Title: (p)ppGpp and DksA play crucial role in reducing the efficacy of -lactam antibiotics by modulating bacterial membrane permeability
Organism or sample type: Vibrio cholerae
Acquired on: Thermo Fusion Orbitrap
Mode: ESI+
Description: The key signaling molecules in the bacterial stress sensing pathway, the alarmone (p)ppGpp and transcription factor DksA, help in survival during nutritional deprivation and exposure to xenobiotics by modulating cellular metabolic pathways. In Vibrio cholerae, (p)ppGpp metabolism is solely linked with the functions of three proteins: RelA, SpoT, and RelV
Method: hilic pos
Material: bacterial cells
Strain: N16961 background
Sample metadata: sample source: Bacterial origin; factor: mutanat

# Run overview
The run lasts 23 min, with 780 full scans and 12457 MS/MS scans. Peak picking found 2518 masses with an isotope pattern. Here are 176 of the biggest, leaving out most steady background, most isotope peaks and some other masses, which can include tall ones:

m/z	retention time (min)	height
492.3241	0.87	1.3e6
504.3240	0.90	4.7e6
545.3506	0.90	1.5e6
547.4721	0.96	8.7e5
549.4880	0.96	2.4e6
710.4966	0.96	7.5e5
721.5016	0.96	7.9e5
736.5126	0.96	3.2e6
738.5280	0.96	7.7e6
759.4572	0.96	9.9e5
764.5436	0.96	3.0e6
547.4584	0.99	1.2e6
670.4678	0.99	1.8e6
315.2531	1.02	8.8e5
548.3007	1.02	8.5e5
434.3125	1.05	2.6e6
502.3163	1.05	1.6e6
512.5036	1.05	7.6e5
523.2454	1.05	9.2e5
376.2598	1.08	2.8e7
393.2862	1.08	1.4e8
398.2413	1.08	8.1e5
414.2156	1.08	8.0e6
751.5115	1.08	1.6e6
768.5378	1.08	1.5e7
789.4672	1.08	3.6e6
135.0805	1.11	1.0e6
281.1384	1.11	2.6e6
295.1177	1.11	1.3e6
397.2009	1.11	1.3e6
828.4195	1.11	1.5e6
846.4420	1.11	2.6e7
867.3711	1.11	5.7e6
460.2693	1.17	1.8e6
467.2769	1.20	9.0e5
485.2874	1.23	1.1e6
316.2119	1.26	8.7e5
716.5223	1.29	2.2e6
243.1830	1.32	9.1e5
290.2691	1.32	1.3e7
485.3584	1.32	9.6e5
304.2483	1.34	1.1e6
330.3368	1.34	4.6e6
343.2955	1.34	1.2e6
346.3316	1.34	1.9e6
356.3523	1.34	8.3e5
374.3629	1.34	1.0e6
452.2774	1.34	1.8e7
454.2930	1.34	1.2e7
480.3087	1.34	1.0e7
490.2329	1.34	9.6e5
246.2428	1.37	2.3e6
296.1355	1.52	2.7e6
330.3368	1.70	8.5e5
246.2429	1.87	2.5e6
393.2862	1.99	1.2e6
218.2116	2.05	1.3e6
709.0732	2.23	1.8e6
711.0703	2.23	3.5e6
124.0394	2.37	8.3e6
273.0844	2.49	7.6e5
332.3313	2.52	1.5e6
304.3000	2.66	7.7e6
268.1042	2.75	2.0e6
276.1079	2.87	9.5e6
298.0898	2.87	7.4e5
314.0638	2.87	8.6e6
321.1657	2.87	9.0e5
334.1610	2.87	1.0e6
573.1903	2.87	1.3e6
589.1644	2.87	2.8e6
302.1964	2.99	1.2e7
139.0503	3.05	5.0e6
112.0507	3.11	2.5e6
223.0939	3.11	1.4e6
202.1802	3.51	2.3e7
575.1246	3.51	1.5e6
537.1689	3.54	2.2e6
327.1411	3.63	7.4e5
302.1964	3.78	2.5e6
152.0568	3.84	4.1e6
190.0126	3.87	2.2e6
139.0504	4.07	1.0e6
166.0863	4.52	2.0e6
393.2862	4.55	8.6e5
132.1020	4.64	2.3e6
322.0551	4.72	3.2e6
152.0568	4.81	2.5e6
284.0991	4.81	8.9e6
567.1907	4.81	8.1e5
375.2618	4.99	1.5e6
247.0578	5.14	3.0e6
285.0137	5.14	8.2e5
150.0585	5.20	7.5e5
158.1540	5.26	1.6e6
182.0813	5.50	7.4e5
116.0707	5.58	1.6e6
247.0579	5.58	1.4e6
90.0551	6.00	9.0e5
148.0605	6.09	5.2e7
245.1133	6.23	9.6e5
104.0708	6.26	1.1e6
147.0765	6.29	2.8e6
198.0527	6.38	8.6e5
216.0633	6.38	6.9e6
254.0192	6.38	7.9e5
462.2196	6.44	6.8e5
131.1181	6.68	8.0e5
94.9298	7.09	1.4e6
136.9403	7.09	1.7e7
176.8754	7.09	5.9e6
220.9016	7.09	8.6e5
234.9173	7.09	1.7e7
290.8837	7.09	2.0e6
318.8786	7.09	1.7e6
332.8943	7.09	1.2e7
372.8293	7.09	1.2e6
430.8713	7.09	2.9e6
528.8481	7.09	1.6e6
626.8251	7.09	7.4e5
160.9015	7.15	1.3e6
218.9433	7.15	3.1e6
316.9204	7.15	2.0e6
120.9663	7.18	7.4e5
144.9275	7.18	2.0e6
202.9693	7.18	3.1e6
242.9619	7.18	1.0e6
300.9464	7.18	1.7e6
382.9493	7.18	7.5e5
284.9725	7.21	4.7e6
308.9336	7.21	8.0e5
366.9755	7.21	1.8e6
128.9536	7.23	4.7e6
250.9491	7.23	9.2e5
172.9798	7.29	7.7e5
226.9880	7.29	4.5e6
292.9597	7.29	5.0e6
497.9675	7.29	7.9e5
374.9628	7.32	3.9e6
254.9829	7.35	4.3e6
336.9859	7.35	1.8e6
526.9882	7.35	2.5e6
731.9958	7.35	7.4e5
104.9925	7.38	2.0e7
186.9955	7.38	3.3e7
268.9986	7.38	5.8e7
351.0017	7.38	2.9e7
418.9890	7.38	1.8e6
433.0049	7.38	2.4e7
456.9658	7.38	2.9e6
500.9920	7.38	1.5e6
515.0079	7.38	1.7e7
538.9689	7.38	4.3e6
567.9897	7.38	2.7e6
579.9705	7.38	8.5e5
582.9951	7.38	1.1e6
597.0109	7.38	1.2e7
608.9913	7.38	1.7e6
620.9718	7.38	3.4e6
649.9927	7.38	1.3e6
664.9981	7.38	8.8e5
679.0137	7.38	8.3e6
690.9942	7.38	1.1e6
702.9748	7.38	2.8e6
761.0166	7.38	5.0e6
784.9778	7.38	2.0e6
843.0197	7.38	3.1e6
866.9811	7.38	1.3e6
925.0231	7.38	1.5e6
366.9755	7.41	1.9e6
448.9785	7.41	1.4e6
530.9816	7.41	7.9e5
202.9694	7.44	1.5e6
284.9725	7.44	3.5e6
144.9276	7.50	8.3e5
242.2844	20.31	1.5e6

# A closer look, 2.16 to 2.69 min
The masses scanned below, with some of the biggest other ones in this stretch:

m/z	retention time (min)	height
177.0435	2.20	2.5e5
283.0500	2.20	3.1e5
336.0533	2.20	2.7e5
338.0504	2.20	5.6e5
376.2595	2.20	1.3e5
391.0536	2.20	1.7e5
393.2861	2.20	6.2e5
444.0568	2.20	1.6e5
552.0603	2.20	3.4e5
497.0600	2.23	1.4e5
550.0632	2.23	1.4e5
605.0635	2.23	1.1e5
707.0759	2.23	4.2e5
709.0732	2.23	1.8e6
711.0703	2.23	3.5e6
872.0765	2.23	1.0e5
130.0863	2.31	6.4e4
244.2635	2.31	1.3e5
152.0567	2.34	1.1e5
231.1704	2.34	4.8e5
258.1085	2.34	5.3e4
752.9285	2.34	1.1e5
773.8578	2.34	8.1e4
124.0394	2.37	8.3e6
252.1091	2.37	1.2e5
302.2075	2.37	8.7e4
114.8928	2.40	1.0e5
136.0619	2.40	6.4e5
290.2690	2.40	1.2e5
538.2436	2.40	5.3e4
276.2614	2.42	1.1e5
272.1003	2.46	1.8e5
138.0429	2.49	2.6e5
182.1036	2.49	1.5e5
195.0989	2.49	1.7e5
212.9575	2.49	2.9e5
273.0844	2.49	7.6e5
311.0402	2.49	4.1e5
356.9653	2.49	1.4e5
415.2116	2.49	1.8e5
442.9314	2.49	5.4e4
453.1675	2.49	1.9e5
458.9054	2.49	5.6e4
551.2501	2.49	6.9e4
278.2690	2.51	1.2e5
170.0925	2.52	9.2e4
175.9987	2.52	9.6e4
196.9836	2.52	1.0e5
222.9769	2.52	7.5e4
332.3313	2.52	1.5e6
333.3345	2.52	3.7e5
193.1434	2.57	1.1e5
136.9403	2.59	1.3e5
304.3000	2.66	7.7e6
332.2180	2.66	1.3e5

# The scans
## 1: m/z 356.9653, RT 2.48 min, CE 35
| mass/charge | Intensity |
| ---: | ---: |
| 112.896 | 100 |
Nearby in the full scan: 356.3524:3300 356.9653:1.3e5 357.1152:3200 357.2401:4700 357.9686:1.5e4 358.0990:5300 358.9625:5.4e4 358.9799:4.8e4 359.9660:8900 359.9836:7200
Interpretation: Likely inorganic or metal-containing ion.

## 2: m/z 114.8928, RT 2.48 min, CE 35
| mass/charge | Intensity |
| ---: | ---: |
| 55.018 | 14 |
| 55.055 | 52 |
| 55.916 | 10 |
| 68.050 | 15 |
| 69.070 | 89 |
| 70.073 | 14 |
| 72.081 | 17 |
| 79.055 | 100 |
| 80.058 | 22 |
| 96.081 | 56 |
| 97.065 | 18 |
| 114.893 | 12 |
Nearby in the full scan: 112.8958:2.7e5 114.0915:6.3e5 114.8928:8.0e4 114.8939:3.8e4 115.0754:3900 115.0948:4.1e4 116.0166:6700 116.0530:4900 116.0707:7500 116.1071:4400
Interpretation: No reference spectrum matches. Formula: undetermined. The spectrum may be mixed.

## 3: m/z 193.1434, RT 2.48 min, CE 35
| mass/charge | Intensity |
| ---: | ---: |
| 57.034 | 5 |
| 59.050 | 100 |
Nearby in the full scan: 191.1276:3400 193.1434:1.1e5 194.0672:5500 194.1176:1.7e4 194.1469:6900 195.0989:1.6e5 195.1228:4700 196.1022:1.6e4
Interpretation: Ion C9H21O4+, likely [M+H]+ of C9H20O4; structure open.
Fragment ions:
57.034 C3H5O+
59.050 C3H7O+

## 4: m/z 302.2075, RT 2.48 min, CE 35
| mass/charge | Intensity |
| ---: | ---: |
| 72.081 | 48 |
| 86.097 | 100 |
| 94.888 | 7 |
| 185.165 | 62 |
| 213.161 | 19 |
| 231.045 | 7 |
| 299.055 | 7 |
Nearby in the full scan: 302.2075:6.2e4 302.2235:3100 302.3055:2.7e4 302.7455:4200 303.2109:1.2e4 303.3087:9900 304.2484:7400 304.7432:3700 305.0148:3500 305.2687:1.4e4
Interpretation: Tentatively Ile-Val-Ala, CCC(C)C(N)C(=O)NC(C(=O)NC(C)C(=O)O)C(C)C or a related isomer (C14H27N3O4, [M+H]+).
Fragment ions:
72.081 C4H10N+
86.097 C5H12N+
185.165 C10H21N2O+
213.161 C11H21N2O2+ (C3H7NO2 lost)
Chance of each structure for C14H27N3O4 [M+H]+:
Ile-Val-Ala, CCC(C)C(N)C(=O)NC(C(=O)NC(C)C(=O)O)C(C)C: 0.24
Val-Ile-Ala, CCC(C)C(NC(=O)C(N)C(C)C)C(=O)NC(C)C(=O)O: 0.04
Leu-Val-Ala, CC(C)CC(N)C(=O)NC(C(=O)NC(C)C(=O)O)C(C)C: 0.03
other: 0.69

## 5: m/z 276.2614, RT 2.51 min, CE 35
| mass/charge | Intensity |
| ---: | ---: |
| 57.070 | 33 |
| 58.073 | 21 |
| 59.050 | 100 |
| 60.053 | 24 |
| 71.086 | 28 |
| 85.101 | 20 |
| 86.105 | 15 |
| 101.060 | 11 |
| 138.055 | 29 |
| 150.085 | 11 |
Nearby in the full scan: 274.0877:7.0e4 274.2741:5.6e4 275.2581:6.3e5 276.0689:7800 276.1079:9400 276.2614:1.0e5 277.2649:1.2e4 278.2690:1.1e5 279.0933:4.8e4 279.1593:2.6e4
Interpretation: Ion C16H35O3+, likely [M+H]+ of C16H34O3; structure open. What was isolated is the M+1 isotope of that ion.

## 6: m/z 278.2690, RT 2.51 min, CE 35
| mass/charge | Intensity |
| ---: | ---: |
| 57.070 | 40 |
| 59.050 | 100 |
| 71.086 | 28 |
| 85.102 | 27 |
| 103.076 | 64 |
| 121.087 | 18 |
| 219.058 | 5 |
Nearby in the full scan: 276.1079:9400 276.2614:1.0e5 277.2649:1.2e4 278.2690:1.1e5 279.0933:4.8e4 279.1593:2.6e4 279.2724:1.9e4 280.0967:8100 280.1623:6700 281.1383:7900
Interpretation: Tentatively 1-[2-(2-methoxyethoxy)ethoxy]decane, CCCCCCCCCCOCCOCCOC or a related isomer (C15H32O3, [M+NH4]+).
Fragment ions:
57.070 C4H9+
59.050 C3H7O+
71.086 C5H11+
85.102 C6H13+
103.076 C5H11O2+
121.087 C5H13O3+

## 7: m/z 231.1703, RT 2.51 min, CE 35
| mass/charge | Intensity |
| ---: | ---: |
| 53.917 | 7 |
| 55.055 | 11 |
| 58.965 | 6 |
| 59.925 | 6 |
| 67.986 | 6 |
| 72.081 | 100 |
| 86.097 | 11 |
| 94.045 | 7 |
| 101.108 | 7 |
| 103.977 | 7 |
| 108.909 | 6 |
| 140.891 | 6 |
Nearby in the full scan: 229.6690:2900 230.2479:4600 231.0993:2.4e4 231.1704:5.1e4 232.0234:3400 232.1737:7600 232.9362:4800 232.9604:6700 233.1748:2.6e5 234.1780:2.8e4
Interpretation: Tentatively Valylleucine, CC(C)CC(NC(=O)C(N)C(C)C)C(=O)O or a related isomer (C11H22N2O3, [M+H]+). A better scan would help confirm this.
Fragment ions:
55.055 C4H7+
72.081 C4H10N+
86.097 C5H12N+
101.108 C5H13N2+

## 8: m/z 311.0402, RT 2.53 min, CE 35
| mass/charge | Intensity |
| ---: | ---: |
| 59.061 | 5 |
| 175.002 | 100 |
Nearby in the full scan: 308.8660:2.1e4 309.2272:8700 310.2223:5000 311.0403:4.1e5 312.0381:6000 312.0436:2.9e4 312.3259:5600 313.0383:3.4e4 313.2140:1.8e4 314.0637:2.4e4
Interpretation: Ion formula probably C10H8KN8O2+. Another ion of the same compound would help confirm this.
Fragment ions:
175.002 C5H4KN4O+

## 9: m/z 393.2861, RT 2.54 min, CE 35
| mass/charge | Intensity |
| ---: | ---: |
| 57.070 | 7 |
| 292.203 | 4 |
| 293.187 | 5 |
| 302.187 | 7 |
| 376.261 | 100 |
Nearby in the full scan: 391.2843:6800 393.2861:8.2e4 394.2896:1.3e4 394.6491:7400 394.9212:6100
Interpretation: Tentatively CC(C)(C)C(=O)Nc1cc(NC(=O)C(C)(C)C)cc(NC(=O)C(C)(C)C)c1 or a related isomer (C21H33N3O3, [M+NH4]+).
Fragment ions:
57.070 C4H9+
292.203 C16H26N3O2+
293.187 C16H25N2O3+
376.261 C21H34N3O3+ (NH3 lost)
Chance of each structure for C21H33N3O3 [M+NH4]+:
CC(C)(C)C(=O)Nc1cc(NC(=O)C(C)(C)C)cc(NC(=O)C(C)(C)C)c1: 0.36
other: 0.64

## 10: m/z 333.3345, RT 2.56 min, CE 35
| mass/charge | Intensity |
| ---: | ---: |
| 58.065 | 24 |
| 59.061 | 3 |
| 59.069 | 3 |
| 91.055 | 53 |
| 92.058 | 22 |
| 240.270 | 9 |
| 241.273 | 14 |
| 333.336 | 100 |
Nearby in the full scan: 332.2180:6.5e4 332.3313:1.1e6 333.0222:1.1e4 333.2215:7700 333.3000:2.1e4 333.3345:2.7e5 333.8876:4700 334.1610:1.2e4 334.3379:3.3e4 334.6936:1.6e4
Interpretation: [M]+ of C23H42N; probably Benzyl-dimethyl-tetradecylammonium, CCCCCCCCCCCCCC[N+](C)(C)Cc1ccccc1 or a near isomer. Class: Benzene and substituted derivatives. What was isolated is the M+1 isotope of that ion.

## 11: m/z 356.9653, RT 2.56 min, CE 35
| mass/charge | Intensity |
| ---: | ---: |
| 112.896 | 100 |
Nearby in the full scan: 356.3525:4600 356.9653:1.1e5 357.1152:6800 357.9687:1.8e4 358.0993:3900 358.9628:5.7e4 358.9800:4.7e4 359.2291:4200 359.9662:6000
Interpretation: Likely inorganic or metal-containing ion.

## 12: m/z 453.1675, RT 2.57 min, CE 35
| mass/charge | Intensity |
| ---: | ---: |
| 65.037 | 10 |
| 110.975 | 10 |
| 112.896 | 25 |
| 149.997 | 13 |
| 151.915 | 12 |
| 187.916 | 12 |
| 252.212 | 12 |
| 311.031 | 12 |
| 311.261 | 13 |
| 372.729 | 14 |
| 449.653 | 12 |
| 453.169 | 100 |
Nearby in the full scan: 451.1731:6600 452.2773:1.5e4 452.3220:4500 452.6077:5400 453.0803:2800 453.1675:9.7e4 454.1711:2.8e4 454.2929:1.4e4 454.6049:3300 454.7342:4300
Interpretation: Ion formula probably C24H30KO6+. Another ion of the same compound would help confirm this.

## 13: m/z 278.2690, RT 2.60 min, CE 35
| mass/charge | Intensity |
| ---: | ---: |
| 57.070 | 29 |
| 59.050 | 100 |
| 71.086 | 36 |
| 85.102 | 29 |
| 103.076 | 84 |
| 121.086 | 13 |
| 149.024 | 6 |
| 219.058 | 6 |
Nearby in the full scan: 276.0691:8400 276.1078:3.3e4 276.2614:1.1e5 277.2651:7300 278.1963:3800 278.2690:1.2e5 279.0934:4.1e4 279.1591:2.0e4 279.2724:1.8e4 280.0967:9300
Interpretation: Tentatively 1-[2-(2-methoxyethoxy)ethoxy]decane, CCCCCCCCCCOCCOCCOC or a related isomer (C15H32O3, [M+NH4]+).
Fragment ions:
57.070 C4H9+
59.050 C3H7O+
71.086 C5H11+
85.102 C6H13+
103.076 C5H11O2+
121.086 C5H13O3+

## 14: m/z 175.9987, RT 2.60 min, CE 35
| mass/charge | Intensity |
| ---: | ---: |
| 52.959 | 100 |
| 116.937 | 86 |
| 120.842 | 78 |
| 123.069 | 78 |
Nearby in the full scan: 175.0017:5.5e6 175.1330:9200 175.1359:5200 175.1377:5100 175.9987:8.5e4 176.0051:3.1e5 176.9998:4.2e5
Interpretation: Likely inorganic or metal-containing ion. The spectrum may be mixed.

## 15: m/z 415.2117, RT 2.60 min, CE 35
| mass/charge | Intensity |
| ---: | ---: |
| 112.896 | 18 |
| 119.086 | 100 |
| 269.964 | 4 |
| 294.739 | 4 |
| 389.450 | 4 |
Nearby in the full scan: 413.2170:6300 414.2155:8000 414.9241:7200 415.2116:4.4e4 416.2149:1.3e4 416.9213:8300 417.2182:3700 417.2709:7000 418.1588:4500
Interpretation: Ion formula probably C24H31O6+.
Fragment ions:
119.086 C9H11+
Chance of each structure:
Schizandrin, COc1cc2c(c(OC)c1OC)-c1c(cc(OC)c(OC)c1OC)CC(C)(O)C(C)C2 as [M+H-H2O]+: 0.35
Dimethyldibenzylidene sorbitol, Cc1ccc(C2OC3COC(c4ccc(C)c(C)c4)OC3C(C(O)CO)O2)cc1C as [M+H]+: 0.08
CCc1ccc(C2OC3COC(c4ccc(CC)cc4)OC3C(C(O)CO)O2)cc1 as [M+H]+: 0.03
other: 0.54

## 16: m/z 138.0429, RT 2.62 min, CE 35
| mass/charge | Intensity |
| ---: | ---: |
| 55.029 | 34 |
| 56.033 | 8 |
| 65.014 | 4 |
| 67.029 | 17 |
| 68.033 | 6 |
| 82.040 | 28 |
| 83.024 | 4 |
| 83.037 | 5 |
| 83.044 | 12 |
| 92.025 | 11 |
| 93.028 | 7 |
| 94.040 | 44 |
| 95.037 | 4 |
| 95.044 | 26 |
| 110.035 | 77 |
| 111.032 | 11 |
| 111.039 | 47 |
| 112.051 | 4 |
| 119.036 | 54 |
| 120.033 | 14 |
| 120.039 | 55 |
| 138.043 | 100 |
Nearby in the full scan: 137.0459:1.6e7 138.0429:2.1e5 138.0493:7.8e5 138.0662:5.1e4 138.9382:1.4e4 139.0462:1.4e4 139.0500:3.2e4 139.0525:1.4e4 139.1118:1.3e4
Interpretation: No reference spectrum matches. Formula: undetermined. The spectrum may be mixed.

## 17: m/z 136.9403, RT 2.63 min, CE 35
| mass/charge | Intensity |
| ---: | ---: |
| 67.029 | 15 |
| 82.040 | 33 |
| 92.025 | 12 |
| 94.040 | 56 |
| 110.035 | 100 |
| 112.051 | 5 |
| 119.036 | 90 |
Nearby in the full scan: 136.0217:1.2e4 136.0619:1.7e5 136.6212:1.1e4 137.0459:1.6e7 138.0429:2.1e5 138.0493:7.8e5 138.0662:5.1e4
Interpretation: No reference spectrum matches. Formula: undetermined. The spectrum may be mixed.

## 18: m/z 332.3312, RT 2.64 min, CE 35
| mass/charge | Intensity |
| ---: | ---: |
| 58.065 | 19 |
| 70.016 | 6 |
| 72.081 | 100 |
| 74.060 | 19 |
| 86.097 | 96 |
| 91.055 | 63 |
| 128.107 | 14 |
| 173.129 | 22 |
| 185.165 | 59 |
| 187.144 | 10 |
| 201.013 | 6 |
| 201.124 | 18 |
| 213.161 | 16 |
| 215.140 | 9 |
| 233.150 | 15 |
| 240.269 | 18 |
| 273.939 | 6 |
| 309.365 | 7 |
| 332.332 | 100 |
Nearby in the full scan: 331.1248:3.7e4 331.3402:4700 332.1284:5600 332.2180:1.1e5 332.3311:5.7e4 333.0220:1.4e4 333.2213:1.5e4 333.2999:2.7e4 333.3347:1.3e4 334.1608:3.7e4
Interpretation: Tentatively Benzyl-dimethyl-tetradecylammonium, CCCCCCCCCCCCCC[N+](C)(C)Cc1ccccc1 or a related isomer (C23H42N, [M]+). Class: Benzene and substituted derivatives. A better scan would help confirm this. The spectrum may be mixed.
Fragment ions:
58.065 C3H8N+
72.081 C4H10N+
86.097 C5H12N+
91.055 C7H7+
240.269 C16H34N+ (C7H8 lost)
332.332 C23H42N+ precursor

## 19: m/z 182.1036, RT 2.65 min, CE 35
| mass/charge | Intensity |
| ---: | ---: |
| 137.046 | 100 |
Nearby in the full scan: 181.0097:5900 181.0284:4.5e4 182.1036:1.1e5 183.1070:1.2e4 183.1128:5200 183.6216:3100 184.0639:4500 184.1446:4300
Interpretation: Ion formula probably C7H12N5O+.
Fragment ions:
137.046 C5H5N4O+ (C2H7N lost)

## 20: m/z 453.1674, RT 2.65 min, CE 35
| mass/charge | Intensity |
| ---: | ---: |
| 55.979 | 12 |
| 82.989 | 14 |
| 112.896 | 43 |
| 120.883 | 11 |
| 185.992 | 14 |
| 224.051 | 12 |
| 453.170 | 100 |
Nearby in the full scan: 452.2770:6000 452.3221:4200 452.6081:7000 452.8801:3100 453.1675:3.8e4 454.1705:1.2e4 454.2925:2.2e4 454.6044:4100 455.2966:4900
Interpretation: Ion formula probably C24H30KO6+. Another ion of the same compound would help confirm this.

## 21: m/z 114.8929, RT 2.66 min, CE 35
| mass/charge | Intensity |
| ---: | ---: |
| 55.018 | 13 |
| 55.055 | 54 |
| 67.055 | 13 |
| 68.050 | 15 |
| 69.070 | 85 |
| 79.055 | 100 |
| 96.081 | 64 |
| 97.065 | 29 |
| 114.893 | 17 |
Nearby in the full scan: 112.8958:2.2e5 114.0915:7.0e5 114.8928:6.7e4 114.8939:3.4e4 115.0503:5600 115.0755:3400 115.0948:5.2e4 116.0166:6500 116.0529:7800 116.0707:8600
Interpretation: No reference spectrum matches. Formula: undetermined. The spectrum may be mixed.

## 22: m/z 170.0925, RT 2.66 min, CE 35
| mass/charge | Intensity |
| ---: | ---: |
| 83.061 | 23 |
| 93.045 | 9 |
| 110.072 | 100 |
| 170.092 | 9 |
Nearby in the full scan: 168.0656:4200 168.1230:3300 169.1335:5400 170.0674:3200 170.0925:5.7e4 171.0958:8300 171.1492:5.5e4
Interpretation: [M+H]+ of C7H11N3O2; best candidate, uncertain: Histidine methyl ester, COC(=O)C(N)Cc1c[nH]cn1.
Fragment ions:
83.061 C4H7N2+ (C3H5NO2 lost)
93.045 C5H5N2+ (C2H7NO2 lost)
110.072 C5H8N3+ (C2H4O2 lost)
170.092 C7H12N3O2+ precursor
Chance of each structure for C7H11N3O2 [M+H]+:
Histidine methyl ester, COC(=O)C(N)Cc1c[nH]cn1: 0.56
other: 0.44

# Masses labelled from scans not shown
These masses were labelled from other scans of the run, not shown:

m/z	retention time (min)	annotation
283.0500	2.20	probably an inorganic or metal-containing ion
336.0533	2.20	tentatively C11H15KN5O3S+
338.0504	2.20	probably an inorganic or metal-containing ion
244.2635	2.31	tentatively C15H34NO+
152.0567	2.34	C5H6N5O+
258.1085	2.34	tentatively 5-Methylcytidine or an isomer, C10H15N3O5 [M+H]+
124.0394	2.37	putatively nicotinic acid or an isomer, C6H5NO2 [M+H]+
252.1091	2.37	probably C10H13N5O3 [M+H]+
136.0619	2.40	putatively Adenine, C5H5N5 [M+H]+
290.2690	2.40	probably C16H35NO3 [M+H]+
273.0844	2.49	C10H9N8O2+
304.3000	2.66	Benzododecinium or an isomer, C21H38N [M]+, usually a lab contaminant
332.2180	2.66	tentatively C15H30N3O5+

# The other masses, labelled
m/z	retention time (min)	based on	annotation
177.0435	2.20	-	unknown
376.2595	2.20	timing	probably [M+H]+ of the molecule that gives 393.2861 (C21H33N3O3), usually a lab contaminant
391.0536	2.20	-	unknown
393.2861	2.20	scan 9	tentatively CC(C)(C)C(=O)Nc1cc(NC(=O)C(C)(C)C)cc(NC(=O)C(C)(C)C)c1 or an isomer, C21H33N3O3 [M+NH4]+, usually a lab contaminant
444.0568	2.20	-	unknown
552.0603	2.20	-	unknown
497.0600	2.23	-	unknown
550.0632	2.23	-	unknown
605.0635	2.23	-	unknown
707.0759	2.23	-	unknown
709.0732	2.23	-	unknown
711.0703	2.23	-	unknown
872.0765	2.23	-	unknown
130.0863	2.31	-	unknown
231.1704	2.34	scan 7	tentatively Valylleucine or an isomer, C11H22N2O3 [M+H]+
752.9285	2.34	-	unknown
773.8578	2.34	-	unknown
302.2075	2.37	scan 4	tentatively Ile-Val-Ala or an isomer, C14H27N3O4 [M+H]+
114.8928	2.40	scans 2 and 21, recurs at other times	unknown (perhaps background, or a peak's tail)
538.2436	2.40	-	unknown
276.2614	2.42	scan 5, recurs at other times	perhaps an isotope peak of C16H35O3+ (perhaps background, or a peak's tail)
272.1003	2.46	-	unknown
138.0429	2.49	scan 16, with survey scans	probably an isotope peak of 137.0459
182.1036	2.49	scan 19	tentatively C7H12N5O+
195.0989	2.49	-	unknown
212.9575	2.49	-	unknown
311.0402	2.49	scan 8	tentatively C10H8KN8O2+
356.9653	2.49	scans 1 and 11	probably an inorganic or metal-containing ion
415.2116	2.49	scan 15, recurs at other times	tentatively C24H31O6+ (perhaps background, or a peak's tail)
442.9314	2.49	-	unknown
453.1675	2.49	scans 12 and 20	tentatively C24H30KO6+
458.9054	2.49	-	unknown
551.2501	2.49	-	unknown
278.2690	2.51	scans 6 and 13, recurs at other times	tentatively 1-[2-(2-methoxyethoxy)ethoxy]decane or an isomer, C15H32O3 [M+NH4]+, usually a lab contaminant (perhaps background, or a peak's tail)
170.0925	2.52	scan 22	tentatively Histidine methyl ester, C7H11N3O2 [M+H]+
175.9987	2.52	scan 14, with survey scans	probably an isotope peak of 175.0017
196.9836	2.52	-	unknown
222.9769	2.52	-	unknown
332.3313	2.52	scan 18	tentatively Benzyl-dimethyl-tetradecylammonium or an isomer, C23H42N [M]+ (the spectrum may be mixed), usually a lab contaminant
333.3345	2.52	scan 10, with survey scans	probably an isotope peak of 332.3313
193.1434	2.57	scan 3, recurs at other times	probably C9H20O4 [M+H]+ (perhaps background, or a peak's tail)
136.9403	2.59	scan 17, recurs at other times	unknown (perhaps background, or a peak's tail)

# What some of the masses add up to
- At 2.20 min, 2 masses probably come from one molecule, tentatively CC(C)(C)C(=O)Nc1cc(NC(=O)C(C)(C)C)cc(NC(=O)C(C)(C)C)c1 or an isomer (C21H33N3O3), usually a lab contaminant: 393.2861 [M+NH4]+ and 376.2595 [M+H]+.